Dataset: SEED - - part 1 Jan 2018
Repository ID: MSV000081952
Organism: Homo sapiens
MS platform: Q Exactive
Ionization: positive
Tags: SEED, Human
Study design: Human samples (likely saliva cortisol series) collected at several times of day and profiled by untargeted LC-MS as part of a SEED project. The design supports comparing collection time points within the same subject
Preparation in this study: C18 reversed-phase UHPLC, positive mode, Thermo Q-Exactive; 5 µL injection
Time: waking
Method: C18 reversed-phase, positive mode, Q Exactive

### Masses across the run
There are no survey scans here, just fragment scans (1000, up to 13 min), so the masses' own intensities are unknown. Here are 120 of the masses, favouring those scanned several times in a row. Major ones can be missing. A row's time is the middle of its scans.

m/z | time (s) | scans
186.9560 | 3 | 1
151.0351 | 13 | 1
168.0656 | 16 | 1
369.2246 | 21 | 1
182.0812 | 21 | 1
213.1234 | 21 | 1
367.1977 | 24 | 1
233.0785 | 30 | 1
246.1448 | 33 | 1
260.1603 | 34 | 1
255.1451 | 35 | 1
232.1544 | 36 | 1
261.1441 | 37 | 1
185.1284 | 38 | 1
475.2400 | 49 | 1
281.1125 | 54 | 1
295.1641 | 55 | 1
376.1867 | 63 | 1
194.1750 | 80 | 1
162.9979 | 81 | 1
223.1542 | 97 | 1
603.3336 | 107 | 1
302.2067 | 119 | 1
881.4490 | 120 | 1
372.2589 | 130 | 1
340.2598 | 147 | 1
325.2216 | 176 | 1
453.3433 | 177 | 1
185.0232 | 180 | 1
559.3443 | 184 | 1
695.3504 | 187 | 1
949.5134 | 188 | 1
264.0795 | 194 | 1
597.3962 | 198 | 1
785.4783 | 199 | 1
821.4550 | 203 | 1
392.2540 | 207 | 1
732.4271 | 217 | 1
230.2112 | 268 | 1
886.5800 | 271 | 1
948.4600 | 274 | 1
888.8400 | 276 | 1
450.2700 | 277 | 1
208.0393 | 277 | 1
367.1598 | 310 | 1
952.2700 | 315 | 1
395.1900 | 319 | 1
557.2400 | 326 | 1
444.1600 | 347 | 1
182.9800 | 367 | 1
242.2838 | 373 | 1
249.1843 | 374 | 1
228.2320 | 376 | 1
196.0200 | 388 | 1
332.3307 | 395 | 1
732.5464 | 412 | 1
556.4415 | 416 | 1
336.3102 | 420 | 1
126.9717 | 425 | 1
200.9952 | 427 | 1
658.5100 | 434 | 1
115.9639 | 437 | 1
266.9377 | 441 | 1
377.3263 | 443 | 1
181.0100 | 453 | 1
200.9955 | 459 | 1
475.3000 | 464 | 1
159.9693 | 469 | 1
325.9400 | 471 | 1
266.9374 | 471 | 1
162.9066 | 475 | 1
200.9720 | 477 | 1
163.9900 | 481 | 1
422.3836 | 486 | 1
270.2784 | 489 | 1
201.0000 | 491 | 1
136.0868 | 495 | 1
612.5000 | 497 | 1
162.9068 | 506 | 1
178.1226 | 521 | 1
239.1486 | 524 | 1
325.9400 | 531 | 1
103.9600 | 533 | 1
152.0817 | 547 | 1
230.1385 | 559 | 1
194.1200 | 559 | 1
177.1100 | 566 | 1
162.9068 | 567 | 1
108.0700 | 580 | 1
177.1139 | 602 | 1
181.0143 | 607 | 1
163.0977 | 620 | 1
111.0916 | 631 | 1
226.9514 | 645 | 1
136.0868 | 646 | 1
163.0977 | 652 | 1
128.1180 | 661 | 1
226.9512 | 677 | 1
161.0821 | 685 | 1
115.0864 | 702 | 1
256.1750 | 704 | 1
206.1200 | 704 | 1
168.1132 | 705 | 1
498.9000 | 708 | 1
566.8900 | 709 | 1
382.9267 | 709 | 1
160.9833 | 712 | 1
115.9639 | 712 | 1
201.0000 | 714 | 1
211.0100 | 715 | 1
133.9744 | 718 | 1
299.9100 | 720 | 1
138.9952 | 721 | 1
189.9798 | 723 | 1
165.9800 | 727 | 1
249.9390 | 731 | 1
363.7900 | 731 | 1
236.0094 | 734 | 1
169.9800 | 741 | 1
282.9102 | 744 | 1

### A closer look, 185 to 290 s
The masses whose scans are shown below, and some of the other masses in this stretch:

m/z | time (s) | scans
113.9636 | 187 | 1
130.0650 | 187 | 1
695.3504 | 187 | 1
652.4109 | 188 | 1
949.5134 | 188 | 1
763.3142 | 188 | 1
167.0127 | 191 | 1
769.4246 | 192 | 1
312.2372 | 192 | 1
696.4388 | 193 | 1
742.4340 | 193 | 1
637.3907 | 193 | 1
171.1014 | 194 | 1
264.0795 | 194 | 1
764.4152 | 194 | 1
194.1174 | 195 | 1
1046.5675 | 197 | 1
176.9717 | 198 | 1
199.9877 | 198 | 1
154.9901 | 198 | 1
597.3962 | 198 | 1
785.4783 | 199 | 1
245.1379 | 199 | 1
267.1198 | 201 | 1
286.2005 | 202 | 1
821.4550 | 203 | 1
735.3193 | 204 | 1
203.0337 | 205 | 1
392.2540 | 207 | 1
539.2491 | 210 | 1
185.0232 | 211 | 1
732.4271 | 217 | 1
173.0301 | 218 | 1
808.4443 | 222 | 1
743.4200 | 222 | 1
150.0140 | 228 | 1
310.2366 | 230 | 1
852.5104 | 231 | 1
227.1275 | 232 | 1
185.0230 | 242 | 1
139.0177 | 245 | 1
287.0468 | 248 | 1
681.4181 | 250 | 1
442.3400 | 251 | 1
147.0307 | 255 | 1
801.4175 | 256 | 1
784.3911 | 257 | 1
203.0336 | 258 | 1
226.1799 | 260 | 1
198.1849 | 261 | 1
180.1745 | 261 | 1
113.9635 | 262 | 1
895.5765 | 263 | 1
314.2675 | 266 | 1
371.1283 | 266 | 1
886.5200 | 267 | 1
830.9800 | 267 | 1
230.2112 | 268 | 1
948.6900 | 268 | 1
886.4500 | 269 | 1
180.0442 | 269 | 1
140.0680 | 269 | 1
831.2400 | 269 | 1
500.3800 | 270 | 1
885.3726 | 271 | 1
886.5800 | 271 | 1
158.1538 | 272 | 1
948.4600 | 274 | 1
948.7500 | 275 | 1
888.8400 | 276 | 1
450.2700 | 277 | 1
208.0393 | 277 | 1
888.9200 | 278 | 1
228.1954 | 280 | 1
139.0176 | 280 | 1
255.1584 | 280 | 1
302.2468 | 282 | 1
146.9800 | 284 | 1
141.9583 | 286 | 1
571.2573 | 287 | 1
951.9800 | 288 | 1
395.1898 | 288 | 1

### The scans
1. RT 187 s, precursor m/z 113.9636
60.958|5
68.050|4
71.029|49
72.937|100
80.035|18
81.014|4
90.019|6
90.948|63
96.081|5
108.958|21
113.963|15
Likely iron adduct ion: FeC2H4NO+.

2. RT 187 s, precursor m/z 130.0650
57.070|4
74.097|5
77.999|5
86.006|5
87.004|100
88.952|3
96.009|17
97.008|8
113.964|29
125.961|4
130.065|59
Ion formula C9H8N+; adduct and structure open. Possibly formed in the source. Much of the strong signal is not assigned to this ion.

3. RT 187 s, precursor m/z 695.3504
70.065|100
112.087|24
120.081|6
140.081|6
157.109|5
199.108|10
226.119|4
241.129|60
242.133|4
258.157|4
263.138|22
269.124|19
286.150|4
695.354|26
By mass alone: 140.081 C6H10N3O+, 120.081 C8H10N+, 112.087 C5H10N3+, 70.065 C4H8N+.

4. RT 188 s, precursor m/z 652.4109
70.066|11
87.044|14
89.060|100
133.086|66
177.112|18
Ion formula probably C28H62NO15+. Class: Organooxygen compounds.
Peak assignments:
  87.044: C4H7O2+
  89.060: C4H9O2+
  133.086: C6H13O3+
  177.112: C8H17O4+

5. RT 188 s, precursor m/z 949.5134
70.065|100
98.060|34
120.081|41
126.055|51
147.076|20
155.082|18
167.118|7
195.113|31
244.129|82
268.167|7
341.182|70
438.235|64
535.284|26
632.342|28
Ion formula probably C47H69N10O11+.
Peak assignments:
  70.065: C4H8N+
  98.060: C5H8NO+
  120.081: C8H10N+
  126.055: C6H8NO2+
  147.076: C5H11N2O3+
  155.082: C7H11N2O2+
  167.118: C9H15N2O+
  195.113: C10H15N2O2+

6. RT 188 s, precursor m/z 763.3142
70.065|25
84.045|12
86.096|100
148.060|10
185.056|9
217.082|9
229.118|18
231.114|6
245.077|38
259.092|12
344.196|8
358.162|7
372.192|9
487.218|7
By mass alone: 86.096 C5H12N+, 84.045 C4H6NO+, 70.065 C4H8N+.

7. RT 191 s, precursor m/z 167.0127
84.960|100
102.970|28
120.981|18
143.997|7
Likely inorganic or metal-containing ion.

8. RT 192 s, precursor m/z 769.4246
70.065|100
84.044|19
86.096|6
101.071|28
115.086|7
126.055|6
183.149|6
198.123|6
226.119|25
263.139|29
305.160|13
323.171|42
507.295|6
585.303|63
C38H57N8O9+; most likely C38H56N8O9 as [M+H]+. No structure assigned.
Peak assignments:
  70.065: C4H8N+
  84.044: C4H6NO+
  86.096: C5H12N+
  101.071: C4H9N2O+
  115.086: C5H11N2O+
  126.055: C6H8NO2+
  183.149: C10H19N2O+
  198.123: C9H16N3O2+
  226.119: C10H16N3O3+
  263.139: C14H19N2O3+

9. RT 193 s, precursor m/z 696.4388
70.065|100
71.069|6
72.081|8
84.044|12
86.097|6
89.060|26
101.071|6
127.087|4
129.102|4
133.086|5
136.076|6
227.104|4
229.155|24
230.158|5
Ion formula C30H66NO16+; adduct and structure open. This scan alone may not settle the call.
Peak assignments:
  89.060: C4H9O2+
  133.086: C6H13O3+

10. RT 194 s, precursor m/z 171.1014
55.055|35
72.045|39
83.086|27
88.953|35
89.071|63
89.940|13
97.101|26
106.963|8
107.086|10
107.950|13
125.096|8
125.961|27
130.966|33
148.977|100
Ion formula C9H15O3+; adduct and structure open. Much of the strong signal is not assigned to this ion.

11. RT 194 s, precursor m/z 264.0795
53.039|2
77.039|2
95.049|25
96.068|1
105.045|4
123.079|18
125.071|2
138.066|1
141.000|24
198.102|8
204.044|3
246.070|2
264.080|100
Likely N-(4,6-dimethylpyrimidin-2-yl)benzenesulfonamide, Cc1cc(C)nc(NS(=O)(=O)c2ccccc2)n1 (C12H13N3O2S, [M+H]+). Class: Benzene and substituted derivatives.
Peak assignments:
  53.039: C4H5+
  77.039: C6H5+ phenyl
  95.049: C6H7O+
  105.045: C6H5N2+
  123.079: C6H9N3+•
  125.071: C6H9N2O+
  141.000: C6H5O2S+ (*S(=O)(=O)c1ccccc1)
  198.102: C12H12N3+
  246.070: C12H12N3OS+
  264.080: precursor
Chance of each structure for C12H13N3O2S [M+H]+:
  N-(4,6-dimethylpyrimidin-2-yl)benzenesulfonamide, Cc1cc(C)nc(NS(=O)(=O)c2ccccc2)n1: 0.76
  none of these: 0.24

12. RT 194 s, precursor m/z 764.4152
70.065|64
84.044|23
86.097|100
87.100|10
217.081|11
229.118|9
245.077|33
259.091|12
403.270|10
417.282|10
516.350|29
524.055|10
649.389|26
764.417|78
C34H59N7NaO11+; most likely C34H59N7O11 as [M+Na]+. No structure assigned. This scan alone may not settle the call.
Peak assignments:
  70.065: C4H8N+
  84.044: C4H6NO+
  86.097: C5H12N+
  764.417: precursor

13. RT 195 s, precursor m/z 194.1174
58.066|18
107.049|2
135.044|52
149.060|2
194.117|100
[M]+ of C11H16NO2; best candidate, uncertain: (4-carboxyphenyl)methyl-trimethylazanium, C[N+](C)(C)Cc1ccc(C(=O)O)cc1.
Peak assignments:
  58.066: C3H8N+
  135.044: C8H7O2+
  194.117: precursor
Chance of each structure for C11H16NO2 [M]+:
  (4-carboxyphenyl)methyl-trimethylazanium, C[N+](C)(C)Cc1ccc(C(=O)O)cc1: 0.57
  (3-carboxyphenyl)methyl-trimethylazanium, C[N+](C)(C)Cc1cccc(C(=O)O)c1: 0.06
  none of these: 0.37

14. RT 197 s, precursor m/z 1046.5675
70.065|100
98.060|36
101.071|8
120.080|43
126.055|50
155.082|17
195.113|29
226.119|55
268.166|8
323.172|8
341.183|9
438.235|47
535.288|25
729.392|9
By mass alone: 155.082 C7H11N2O2+, 126.055 C6H8NO2+, 120.080 C8H10N+, 101.071 C4H9N2O+, 70.065 C4H8N+.

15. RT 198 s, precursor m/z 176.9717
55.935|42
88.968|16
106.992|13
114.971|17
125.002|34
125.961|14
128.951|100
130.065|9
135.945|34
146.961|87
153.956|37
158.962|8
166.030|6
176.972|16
Likely inorganic or metal-containing ion.

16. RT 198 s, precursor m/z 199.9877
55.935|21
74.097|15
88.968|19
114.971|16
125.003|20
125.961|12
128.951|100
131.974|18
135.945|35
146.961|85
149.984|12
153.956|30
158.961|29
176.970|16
Likely inorganic or metal-containing ion.

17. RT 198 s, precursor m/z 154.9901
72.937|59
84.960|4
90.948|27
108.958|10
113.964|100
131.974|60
Likely inorganic or metal-containing ion.

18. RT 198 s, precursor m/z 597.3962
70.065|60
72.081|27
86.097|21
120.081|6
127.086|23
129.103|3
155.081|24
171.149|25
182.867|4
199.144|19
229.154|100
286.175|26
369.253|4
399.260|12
Ion formula probably C29H53N6O7+. Another ion of the same compound would help confirm this.
Peak assignments:
  70.065: C4H8N+
  72.081: C4H10N+
  86.097: C5H12N+
  120.081: C8H10N+
  127.086: C6H11N2O+
  155.081: C7H11N2O2+
  171.149: C9H19N2O+
  199.144: C10H19N2O2+
  229.154: C11H21N2O3+
  286.175: C13H24N3O4+
  399.260: C19H35N4O5+

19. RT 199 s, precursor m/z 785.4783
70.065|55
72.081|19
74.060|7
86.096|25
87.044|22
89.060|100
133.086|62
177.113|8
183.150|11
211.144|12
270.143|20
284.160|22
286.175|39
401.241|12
By mass alone: 133.086 C6H13O3+, 89.060 C4H9O2+, 87.044 C4H7O2+, 86.096 C5H12N+, 74.060 C3H8NO+, 72.081 C4H10N+, 70.065 C4H8N+.

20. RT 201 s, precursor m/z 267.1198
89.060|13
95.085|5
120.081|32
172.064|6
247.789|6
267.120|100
By mass alone: 120.081 C8H10N+, 95.085 C7H11+, 89.060 C4H9O2+.

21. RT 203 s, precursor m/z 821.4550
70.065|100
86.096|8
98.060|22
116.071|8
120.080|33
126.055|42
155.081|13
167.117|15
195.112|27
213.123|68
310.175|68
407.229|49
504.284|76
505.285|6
C42H61N8O9+; most likely C42H60N8O9 as [M+H]+. No structure assigned. Class: Polypeptides.
Peak assignments:
  70.065: C4H8N+
  86.096: C5H12N+
  98.060: C5H8NO+
  116.071: C5H10NO2+
  120.080: C8H10N+
  126.055: C6H8NO2+
  155.081: C7H11N2O2+
  167.117: C9H15N2O+
  195.112: C10H15N2O2+
  213.123: C10H17N2O3+
  310.175: C15H24N3O4+

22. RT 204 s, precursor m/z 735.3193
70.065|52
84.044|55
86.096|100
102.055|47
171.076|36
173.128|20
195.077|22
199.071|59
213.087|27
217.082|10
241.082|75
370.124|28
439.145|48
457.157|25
C33H47N6O13+; most likely C33H46N6O13 as [M+H]+. No structure assigned. Class: Polypeptides.
Peak assignments:
  70.065: C4H8N+
  84.044: C4H6NO+
  86.096: C5H12N+
  102.055: C4H8NO2+
  171.076: C7H11N2O3+
  173.128: C8H17N2O2+
  195.077: C9H11N2O3+
  199.071: C8H11N2O4+
  213.087: C9H13N2O4+
  241.082: C10H13N2O5+
  457.157: C18H25N4O10+
Chance of each structure for C33H46N6O13 [M+H]+:
  CC(C)CC(NC(=O)C(CO)NC(=O)C(CCC(=O)O)NC(=O)C(CCC(=O)O)NC(=O)C1CCC(=O)N1)C(=O)NC(Cc1ccccc1)C(=O)O (in silico): 0.15
  none of these: 0.85

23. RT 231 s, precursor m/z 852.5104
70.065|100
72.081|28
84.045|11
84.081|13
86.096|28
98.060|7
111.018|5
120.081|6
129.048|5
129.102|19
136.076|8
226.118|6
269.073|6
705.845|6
By mass alone: 129.102 C6H13N2O+, 120.081 C8H10N+, 86.096 C5H12N+, 84.081 C5H10N+, 84.045 C4H6NO+, 72.081 C4H10N+, 70.065 C4H8N+.

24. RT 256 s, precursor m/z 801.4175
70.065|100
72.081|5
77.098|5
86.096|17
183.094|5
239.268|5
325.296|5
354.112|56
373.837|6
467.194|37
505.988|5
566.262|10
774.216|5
By mass alone: 86.096 C5H12N+, 72.081 C4H10N+, 70.065 C4H8N+.

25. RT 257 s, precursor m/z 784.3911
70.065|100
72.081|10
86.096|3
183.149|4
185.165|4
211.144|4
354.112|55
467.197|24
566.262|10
By mass alone: 72.081 C4H10N+, 70.065 C4H8N+.

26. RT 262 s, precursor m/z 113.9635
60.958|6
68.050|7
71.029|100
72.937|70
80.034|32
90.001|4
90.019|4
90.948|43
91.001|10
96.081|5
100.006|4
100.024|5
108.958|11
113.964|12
Likely iron adduct ion: FeC2H4NO+. This scan alone may not settle the call.

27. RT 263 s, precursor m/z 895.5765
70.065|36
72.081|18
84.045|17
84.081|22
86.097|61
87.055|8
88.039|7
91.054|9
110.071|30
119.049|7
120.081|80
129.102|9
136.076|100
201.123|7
By mass alone: 136.076 C8H10NO+, 120.081 C8H10N+, 110.071 C5H8N3+, 91.054 C7H7+, 88.039 C3H6NO2+, 87.055 C3H7N2O+, 86.097 C5H12N+, 84.081 C5H10N+, 84.045 C4H6NO+, 72.081 C4H10N+, 70.065 C4H8N+.

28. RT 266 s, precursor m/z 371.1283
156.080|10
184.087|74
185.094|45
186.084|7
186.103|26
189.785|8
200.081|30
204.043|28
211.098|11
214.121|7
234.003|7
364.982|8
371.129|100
By mass alone: 156.080 C11H10N+.

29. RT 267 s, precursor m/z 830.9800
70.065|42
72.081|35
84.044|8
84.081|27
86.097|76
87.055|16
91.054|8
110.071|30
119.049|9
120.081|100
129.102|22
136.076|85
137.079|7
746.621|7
By mass alone: 120.081 C8H10N+, 91.054 C7H7+, 87.055 C3H7N2O+, 86.097 C5H12N+, 84.081 C5H10N+, 84.044 C4H6NO+, 72.081 C4H10N+, 70.065 C4H8N+.

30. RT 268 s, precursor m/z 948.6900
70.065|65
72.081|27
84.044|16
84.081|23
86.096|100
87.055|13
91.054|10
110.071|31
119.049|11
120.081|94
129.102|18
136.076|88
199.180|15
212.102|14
By mass alone: 136.076 C8H10NO+, 120.081 C8H10N+, 91.054 C7H7+, 87.055 C3H7N2O+, 86.096 C5H12N+, 84.081 C5H10N+, 84.044 C4H6NO+, 72.081 C4H10N+, 70.065 C4H8N+.

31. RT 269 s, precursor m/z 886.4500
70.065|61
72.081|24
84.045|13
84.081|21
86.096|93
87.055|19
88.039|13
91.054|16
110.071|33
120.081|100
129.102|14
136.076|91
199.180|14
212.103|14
By mass alone: 120.081 C8H10N+, 91.054 C7H7+, 88.039 C3H6NO2+, 87.055 C3H7N2O+, 86.096 C5H12N+, 84.081 C5H10N+, 84.045 C4H6NO+, 72.081 C4H10N+, 70.065 C4H8N+.

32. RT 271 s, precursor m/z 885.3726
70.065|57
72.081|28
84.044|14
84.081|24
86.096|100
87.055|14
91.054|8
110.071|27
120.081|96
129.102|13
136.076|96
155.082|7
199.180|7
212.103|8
By mass alone: 120.081 C8H10N+, 110.071 C5H8N3+, 91.054 C7H7+, 87.055 C3H7N2O+, 86.096 C5H12N+, 84.081 C5H10N+, 84.044 C4H6NO+, 72.081 C4H10N+, 70.065 C4H8N+.

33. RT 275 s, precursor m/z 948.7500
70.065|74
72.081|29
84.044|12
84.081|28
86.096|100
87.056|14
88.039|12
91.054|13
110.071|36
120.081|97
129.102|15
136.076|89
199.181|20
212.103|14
By mass alone: 120.081 C8H10N+, 110.071 C5H8N3+, 91.054 C7H7+, 88.039 C3H6NO2+, 87.056 C3H7N2O+, 86.096 C5H12N+, 84.081 C5H10N+, 84.044 C4H6NO+, 72.081 C4H10N+, 70.065 C4H8N+.

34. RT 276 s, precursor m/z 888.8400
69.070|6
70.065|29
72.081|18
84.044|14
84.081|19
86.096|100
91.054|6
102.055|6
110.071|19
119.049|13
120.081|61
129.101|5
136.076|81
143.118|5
By mass alone: 120.081 C8H10N+, 102.055 C4H8NO2+, 91.054 C7H7+, 86.096 C5H12N+, 84.081 C5H10N+, 84.044 C4H6NO+, 72.081 C4H10N+, 70.065 C4H8N+, 69.070 C5H9+.

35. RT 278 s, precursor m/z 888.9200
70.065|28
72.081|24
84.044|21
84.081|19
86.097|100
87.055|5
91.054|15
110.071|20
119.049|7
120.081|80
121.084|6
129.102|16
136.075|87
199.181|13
By mass alone: 120.081 C8H10N+, 110.071 C5H8N3+, 91.054 C7H7+, 87.055 C3H7N2O+, 86.097 C5H12N+, 84.081 C5H10N+, 84.044 C4H6NO+, 72.081 C4H10N+, 70.065 C4H8N+.

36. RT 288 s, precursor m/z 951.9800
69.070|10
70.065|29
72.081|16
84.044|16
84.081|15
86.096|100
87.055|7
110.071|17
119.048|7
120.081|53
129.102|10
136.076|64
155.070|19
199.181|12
By mass alone: 120.081 C8H10N+, 87.055 C3H7N2O+, 86.096 C5H12N+, 84.081 C5H10N+, 84.044 C4H6NO+, 72.081 C4H10N+, 70.065 C4H8N+, 69.070 C5H9+.

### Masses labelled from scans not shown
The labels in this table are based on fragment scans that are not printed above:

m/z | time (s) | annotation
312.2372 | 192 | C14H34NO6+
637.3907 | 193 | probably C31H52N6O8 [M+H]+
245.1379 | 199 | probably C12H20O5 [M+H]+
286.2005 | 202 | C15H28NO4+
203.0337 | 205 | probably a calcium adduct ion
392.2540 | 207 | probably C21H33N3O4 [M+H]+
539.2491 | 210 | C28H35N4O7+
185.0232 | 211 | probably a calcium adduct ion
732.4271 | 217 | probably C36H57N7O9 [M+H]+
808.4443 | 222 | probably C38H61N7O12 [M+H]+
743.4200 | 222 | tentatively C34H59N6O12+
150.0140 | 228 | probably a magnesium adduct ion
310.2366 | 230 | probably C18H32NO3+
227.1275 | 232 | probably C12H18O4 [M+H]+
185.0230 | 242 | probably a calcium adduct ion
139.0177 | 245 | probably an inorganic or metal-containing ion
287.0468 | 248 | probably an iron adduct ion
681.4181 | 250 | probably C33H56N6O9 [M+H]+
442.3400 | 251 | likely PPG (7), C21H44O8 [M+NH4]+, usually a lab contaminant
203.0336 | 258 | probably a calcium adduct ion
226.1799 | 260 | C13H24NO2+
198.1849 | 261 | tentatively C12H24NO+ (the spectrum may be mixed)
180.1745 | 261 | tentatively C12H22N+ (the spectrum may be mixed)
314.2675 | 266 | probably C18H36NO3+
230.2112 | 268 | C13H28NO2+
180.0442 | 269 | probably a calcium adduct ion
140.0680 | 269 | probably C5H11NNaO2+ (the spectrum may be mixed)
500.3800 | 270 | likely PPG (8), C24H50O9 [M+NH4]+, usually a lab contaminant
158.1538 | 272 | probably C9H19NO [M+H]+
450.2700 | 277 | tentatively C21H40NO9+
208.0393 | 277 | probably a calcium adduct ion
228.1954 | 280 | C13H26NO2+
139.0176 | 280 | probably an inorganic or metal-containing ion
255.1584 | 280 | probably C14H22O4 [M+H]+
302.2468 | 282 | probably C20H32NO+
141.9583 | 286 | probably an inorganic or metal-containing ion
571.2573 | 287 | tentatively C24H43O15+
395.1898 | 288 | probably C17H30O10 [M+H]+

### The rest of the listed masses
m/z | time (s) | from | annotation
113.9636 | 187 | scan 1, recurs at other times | probably an iron adduct ion (perhaps background, or a peak's tail)
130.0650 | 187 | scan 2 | probably C9H8N+ (the spectrum may be mixed)
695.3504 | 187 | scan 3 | unlabelled
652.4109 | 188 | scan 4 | tentatively C28H62NO15+, in a PEG-type series, so probably a contaminant
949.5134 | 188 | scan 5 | tentatively C47H69N10O11+
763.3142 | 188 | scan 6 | unlabelled
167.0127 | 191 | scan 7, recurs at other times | probably an inorganic or metal-containing ion (perhaps background, or a peak's tail)
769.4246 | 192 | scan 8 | probably C38H56N8O9 [M+H]+
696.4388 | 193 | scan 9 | probably C30H66NO16+, in a PEG-type series, so probably a contaminant
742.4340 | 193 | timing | probably [M+H]+ of the molecule that gives 764.4152 (C34H59N7O11)
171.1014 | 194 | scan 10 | probably C9H15O3+ (the spectrum may be mixed)
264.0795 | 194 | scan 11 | likely N-(4,6-dimethylpyrimidin-2-yl)benzenesulfonamide, C12H13N3O2S [M+H]+, often an added standard
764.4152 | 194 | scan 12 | probably C34H59N7O11 [M+Na]+
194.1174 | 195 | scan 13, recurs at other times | tentatively (4-carboxyphenyl)methyl-trimethylazanium, C11H16NO2 [M]+, usually a lab contaminant (perhaps background, or a peak's tail)
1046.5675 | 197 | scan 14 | unlabelled
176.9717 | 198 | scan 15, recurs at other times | probably an inorganic or metal-containing ion (perhaps background, or a peak's tail)
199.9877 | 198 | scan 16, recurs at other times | probably an inorganic or metal-containing ion (perhaps background, or a peak's tail)
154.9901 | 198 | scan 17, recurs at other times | probably an inorganic or metal-containing ion (perhaps background, or a peak's tail)
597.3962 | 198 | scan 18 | tentatively C29H53N6O7+
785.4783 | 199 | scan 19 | unlabelled
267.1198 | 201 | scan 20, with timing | probably [M+Na]+ of the molecule that gives 245.1379 (C12H20O5)
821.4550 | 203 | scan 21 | probably C42H60N8O9 [M+H]+
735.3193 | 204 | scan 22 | probably C33H46N6O13 [M+H]+
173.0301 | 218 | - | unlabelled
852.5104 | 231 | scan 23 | unlabelled
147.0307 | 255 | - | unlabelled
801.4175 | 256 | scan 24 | unlabelled
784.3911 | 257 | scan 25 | unlabelled
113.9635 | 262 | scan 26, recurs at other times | probably an iron adduct ion (perhaps background, or a peak's tail)
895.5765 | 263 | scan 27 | unlabelled
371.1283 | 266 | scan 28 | unlabelled
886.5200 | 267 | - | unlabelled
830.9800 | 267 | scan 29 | unlabelled
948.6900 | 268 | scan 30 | unlabelled
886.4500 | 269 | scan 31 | unlabelled
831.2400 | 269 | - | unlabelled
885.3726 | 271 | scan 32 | unlabelled
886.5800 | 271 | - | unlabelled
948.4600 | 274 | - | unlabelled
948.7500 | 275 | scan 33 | unlabelled
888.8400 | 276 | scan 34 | unlabelled
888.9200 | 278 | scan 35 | unlabelled
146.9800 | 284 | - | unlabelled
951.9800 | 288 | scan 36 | unlabelled

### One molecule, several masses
- At 194 s, 2 masses probably come from one molecule, C34H59N7O11: 764.4152 [M+Na]+ and 742.4340 [M+H]+.
- At 199 s, 2 masses probably come from one molecule, C12H20O5: 245.1379 [M+H]+ and 267.1198 [M+Na]+.